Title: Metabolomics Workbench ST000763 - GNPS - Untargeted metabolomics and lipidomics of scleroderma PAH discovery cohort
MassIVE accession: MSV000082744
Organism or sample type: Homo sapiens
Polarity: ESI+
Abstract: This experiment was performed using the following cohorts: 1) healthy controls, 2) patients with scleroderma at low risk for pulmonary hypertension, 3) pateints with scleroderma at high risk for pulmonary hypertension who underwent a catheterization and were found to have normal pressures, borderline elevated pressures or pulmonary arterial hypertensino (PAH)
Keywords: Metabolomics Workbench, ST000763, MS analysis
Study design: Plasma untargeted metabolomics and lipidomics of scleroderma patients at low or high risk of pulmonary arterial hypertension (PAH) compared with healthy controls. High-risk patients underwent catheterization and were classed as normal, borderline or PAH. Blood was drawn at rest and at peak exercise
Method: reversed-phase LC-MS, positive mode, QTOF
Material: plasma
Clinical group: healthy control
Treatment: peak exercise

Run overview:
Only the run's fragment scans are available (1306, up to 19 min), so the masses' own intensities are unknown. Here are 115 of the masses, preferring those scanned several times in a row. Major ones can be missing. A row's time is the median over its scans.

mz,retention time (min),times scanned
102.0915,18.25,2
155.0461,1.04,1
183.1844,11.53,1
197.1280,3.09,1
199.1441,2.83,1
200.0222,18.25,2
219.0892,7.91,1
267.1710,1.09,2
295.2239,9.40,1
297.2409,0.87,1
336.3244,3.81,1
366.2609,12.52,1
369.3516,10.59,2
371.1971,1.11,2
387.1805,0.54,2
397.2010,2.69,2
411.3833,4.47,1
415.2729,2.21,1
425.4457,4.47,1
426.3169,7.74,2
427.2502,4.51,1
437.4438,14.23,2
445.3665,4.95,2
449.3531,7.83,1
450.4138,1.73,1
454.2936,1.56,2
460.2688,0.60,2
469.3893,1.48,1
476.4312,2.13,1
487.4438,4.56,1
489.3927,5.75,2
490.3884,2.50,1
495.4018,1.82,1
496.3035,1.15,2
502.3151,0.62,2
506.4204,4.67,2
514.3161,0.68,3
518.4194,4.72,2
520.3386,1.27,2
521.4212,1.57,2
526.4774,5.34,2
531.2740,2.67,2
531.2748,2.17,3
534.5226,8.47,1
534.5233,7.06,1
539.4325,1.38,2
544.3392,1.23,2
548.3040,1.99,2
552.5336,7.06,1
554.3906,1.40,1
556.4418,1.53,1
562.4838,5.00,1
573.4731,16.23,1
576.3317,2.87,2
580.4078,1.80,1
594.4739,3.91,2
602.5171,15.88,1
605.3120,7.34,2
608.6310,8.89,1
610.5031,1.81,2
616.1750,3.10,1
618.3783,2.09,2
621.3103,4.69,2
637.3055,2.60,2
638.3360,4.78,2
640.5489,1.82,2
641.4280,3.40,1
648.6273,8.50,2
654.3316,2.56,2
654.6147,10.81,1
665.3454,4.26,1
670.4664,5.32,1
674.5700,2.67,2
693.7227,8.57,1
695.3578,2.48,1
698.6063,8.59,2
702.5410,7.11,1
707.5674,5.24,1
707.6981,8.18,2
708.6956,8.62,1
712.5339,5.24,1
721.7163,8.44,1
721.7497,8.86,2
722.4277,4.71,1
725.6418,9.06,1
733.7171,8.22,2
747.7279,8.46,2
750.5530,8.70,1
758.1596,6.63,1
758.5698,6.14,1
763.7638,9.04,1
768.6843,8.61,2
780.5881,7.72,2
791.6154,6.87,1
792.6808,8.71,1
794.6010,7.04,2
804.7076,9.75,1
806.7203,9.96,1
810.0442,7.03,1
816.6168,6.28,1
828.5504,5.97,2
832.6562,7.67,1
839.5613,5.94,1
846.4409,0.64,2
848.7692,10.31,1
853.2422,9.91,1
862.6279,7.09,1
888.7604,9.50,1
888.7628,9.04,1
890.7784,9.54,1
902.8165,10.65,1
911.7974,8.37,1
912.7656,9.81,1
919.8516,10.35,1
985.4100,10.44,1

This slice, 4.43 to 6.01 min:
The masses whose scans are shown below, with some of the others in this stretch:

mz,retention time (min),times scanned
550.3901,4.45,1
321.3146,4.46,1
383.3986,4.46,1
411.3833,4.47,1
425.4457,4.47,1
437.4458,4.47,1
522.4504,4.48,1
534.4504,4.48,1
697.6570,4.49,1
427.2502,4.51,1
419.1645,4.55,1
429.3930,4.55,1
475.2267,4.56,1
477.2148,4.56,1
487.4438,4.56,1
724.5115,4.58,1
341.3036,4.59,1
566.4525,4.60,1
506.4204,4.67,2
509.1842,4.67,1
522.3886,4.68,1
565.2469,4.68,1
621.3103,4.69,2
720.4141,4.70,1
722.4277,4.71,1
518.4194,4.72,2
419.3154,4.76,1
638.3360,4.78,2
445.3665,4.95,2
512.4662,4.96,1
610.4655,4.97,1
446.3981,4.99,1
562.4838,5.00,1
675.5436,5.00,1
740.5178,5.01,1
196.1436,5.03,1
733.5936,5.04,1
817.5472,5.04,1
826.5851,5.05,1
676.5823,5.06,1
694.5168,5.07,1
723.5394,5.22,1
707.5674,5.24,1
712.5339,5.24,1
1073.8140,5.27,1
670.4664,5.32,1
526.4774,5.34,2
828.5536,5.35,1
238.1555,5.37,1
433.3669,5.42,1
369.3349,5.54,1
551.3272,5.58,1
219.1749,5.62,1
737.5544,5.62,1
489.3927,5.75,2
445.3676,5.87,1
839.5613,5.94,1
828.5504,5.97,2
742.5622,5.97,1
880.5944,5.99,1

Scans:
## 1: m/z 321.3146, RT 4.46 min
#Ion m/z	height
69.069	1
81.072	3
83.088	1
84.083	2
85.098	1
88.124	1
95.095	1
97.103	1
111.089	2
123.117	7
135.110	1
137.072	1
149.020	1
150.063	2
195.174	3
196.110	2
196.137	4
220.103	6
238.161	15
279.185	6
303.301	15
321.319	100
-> Fragments with one fitting formula: 123.117 C9H15+, 69.069 C5H9+.

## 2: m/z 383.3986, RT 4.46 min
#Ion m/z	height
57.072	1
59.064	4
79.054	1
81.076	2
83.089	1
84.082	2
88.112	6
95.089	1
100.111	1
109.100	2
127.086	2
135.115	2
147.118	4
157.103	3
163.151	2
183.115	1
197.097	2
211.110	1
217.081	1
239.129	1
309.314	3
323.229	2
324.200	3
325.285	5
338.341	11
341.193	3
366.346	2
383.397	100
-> The ion is C24H51N2O+. A better scan would help confirm this.

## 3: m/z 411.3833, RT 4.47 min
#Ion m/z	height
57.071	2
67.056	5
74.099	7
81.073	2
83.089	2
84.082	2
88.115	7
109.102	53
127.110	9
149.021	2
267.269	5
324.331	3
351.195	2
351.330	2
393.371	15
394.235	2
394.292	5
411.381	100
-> Best ion formula, uncertain: C26H51O3+. A better scan would help confirm this.
Fragment ions:
- 109.102 C8H13+
- 267.269 C18H35O+
- 393.371 C26H49O2+ (loss of H2O)
- 411.381 C26H51O3+ (precursor)

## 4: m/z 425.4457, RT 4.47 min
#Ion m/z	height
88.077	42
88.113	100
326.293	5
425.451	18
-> Best ion formula, uncertain: C27H57N2O+. A better scan would help confirm this.
Fragment ions:
- 88.113 C5H14N+
- 425.451 C27H57N2O+ (precursor)

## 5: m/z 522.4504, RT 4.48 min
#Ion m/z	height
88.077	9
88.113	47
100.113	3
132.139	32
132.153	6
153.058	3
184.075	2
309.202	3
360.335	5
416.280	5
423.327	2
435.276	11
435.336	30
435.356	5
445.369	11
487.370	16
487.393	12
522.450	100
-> Tentative formulas, best first: C32H60NO4+ 0.41. Fragments with one fitting formula: 132.139 C7H18NO+, 100.113 C6H14N+, 88.113 C5H14N+.

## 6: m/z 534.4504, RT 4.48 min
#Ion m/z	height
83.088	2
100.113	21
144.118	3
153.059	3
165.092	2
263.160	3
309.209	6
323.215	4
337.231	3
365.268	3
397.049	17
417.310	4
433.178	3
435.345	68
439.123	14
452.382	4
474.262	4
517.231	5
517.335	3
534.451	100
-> Tentative formulas, best first: C33H60NO4+ 0.21. Fragments with one fitting formula: 100.113 C6H14N+.

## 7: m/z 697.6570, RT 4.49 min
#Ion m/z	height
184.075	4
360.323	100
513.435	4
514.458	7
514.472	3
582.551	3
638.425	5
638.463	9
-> Best ion formula, uncertain: C44H86N2NaO2+.
Fragment ions:
- 360.323 C22H43NNaO+
- 514.458 C32H61NNaO2+

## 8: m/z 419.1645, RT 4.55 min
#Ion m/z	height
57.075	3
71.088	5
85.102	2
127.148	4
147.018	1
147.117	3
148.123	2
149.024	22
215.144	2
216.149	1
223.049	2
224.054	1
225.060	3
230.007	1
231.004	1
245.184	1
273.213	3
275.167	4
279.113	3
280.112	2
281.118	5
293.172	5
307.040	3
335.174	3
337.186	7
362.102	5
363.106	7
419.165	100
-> Fragments with one fitting formula: 147.117 C11H15+, 127.148 C9H19+, 85.102 C6H13+.

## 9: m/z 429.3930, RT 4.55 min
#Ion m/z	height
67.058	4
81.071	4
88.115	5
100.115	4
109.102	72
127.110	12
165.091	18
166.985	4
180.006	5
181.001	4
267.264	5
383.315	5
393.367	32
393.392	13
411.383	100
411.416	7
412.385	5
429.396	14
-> Best ion formula, uncertain: C26H53O4+. This ion alone may not settle the call.
Fragment ions:
- 109.102 C8H13+
- 411.383 C26H51O3+ (loss of H2O)
- 429.396 C26H53O4+ (precursor)

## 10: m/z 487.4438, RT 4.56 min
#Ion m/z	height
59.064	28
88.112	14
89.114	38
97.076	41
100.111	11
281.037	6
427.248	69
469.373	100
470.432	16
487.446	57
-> Fragments with one fitting formula: 97.076 C5H9N2+, 88.112 C5H14N+.

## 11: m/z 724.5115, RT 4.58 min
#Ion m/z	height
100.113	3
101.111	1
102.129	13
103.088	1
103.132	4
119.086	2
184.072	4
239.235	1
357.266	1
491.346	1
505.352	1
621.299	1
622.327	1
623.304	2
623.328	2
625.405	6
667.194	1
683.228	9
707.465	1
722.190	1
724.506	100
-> Fragments with one fitting formula: 119.086 C9H11+, 103.088 C4H11N2O+, 102.129 C6H16N+, 100.113 C6H14N+.

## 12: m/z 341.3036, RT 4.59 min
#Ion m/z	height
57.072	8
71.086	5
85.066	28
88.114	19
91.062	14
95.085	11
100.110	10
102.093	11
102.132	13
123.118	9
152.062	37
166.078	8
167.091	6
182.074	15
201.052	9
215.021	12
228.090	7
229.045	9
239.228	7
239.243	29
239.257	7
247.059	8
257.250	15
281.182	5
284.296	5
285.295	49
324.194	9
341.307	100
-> Best ion formula, uncertain: C21H41O3+.

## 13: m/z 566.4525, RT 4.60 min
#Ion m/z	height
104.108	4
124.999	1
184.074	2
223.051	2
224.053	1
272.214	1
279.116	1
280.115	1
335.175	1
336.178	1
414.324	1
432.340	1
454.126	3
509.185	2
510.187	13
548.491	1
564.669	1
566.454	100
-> Best ion formula, uncertain: C30H65NO6P+.

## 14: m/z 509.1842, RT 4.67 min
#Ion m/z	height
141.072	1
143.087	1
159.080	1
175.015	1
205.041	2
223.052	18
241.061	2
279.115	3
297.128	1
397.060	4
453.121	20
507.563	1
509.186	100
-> Likely metal adduct ion.

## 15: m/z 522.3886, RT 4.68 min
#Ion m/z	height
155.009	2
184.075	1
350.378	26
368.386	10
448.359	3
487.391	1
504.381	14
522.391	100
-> Tentatively the lipid LPE O-22:1 (C27H56NO6P, [M+H]+).
Fragment ions:
- 350.378 C24H48N+
- 448.359 C24H51NO4P+ (loss of C3H6O2)
- 504.381 C27H55NO5P+ (loss of H2O)
- 522.391 C27H57NO6P+ (precursor)

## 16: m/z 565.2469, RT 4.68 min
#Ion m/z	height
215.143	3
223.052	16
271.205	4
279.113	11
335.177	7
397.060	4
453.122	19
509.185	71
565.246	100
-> Best ion formula, uncertain: C29H43O7P2+.
Fragment ions:
- 215.143 C15H19O+
- 223.052 C11H12O3P+
- 271.205 C19H27O+
- 279.113 C8H25O6P2+
- 397.060 C17H19O7P2+
- 453.122 C21H27O7P2+
- 509.185 C25H35O7P2+ (loss of C4H8)
- 565.246 C29H43O7P2+ (precursor)

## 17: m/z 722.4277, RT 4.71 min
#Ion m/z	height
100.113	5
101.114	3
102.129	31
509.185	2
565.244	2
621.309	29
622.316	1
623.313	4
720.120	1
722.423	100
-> Fragments with one fitting formula: 102.129 C6H16N+, 100.113 C6H14N+.

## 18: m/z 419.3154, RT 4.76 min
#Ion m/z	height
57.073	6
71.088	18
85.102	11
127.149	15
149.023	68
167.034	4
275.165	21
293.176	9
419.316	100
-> Likely Diisononyl phthalate, CC(C)CCCCCCOC(=O)c1ccccc1C(=O)OCCCCCCC(C)C or a close isomer (C26H42O4, [M+H]+).
Fragment ions:
- 85.102 C6H13+
- 127.149 C9H19+
- 149.023 C8H5O3+
- 167.034 C8H7O4+
- 275.165 C17H23O3+
- 293.176 C17H25O4+
- 419.316 C26H43O4+ (precursor)

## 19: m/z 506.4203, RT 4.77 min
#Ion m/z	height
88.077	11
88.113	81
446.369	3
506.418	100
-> Fragments with one fitting formula: 88.113 C5H14N+.

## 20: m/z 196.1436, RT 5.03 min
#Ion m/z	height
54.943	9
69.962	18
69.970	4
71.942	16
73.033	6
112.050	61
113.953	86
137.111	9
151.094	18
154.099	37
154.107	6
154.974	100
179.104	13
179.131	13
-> Best ion formula, uncertain: C10H18N3O+. This ion alone may not settle the call. Much of the strong signal is not assigned to this ion.

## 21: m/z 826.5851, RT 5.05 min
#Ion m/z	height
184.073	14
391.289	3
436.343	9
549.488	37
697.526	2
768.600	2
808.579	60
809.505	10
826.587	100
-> Best ion formula, uncertain: C46H83NO9P+. What was isolated is the M+2 isotope of that ion.

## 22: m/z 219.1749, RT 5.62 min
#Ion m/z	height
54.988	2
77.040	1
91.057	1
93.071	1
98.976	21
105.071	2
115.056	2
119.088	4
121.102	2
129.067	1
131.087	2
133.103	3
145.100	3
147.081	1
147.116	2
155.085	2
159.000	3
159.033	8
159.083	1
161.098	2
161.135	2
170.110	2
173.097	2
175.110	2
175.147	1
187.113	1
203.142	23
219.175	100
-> Fragments with one fitting formula: 131.087 C10H11+, 121.102 C9H13+.

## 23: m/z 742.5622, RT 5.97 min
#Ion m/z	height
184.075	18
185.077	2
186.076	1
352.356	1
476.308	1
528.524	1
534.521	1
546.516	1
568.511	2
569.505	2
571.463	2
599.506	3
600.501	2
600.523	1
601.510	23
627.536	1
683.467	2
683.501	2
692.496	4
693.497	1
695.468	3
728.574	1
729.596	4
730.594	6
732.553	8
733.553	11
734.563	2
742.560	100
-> Best ion formula, uncertain: C42H79NO7P+. What was isolated is the M+2 isotope of that ion.

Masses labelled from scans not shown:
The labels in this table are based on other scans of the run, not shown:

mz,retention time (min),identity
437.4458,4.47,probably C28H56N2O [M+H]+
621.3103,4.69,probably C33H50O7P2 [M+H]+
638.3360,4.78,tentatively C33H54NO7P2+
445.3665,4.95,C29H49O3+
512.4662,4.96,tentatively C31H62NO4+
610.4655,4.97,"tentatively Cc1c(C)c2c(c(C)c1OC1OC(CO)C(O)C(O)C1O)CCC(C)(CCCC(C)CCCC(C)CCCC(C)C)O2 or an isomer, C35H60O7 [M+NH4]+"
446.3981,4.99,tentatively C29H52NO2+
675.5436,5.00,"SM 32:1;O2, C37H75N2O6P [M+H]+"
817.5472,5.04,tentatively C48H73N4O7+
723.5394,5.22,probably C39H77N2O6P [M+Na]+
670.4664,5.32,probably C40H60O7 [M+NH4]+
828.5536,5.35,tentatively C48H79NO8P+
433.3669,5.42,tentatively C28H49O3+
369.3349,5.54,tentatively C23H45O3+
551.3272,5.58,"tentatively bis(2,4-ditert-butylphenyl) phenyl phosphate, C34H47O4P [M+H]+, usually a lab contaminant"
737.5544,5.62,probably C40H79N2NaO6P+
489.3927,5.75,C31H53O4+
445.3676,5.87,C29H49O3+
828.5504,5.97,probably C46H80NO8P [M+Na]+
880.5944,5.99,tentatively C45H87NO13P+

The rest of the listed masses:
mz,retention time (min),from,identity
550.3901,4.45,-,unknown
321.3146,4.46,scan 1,unknown
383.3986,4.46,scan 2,probably C24H51N2O+
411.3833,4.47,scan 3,tentatively C26H51O3+
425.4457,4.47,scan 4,tentatively C27H57N2O+
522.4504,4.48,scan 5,unknown
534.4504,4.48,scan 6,unknown
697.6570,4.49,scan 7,tentatively C44H86N2NaO2+
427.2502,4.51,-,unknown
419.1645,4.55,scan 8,unknown
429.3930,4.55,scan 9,tentatively C26H53O4+
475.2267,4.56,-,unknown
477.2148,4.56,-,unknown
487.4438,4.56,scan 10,unknown
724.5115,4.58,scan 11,unknown
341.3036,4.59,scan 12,tentatively C21H41O3+
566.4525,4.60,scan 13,tentatively C30H65NO6P+
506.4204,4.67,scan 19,unknown
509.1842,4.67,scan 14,probably a metal adduct ion
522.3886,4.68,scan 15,"tentatively LPE O-22:1, C27H56NO6P [M+H]+"
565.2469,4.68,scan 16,tentatively C29H43O7P2+
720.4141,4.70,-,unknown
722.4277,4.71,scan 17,unknown
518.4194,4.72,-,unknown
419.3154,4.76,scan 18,"likely Diisononyl phthalate or an isomer, C26H42O4 [M+H]+, usually a lab contaminant"
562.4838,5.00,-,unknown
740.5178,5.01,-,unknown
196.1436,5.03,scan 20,tentatively C10H18N3O+ (the spectrum may be mixed)
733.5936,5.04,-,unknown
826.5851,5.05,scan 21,perhaps an isotope peak of C46H83NO9P+
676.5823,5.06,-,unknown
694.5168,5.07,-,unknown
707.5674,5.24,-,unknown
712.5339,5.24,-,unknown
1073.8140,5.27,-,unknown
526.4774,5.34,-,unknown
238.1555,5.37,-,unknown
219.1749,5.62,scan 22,unknown
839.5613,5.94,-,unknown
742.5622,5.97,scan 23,perhaps an isotope peak of C42H79NO7P+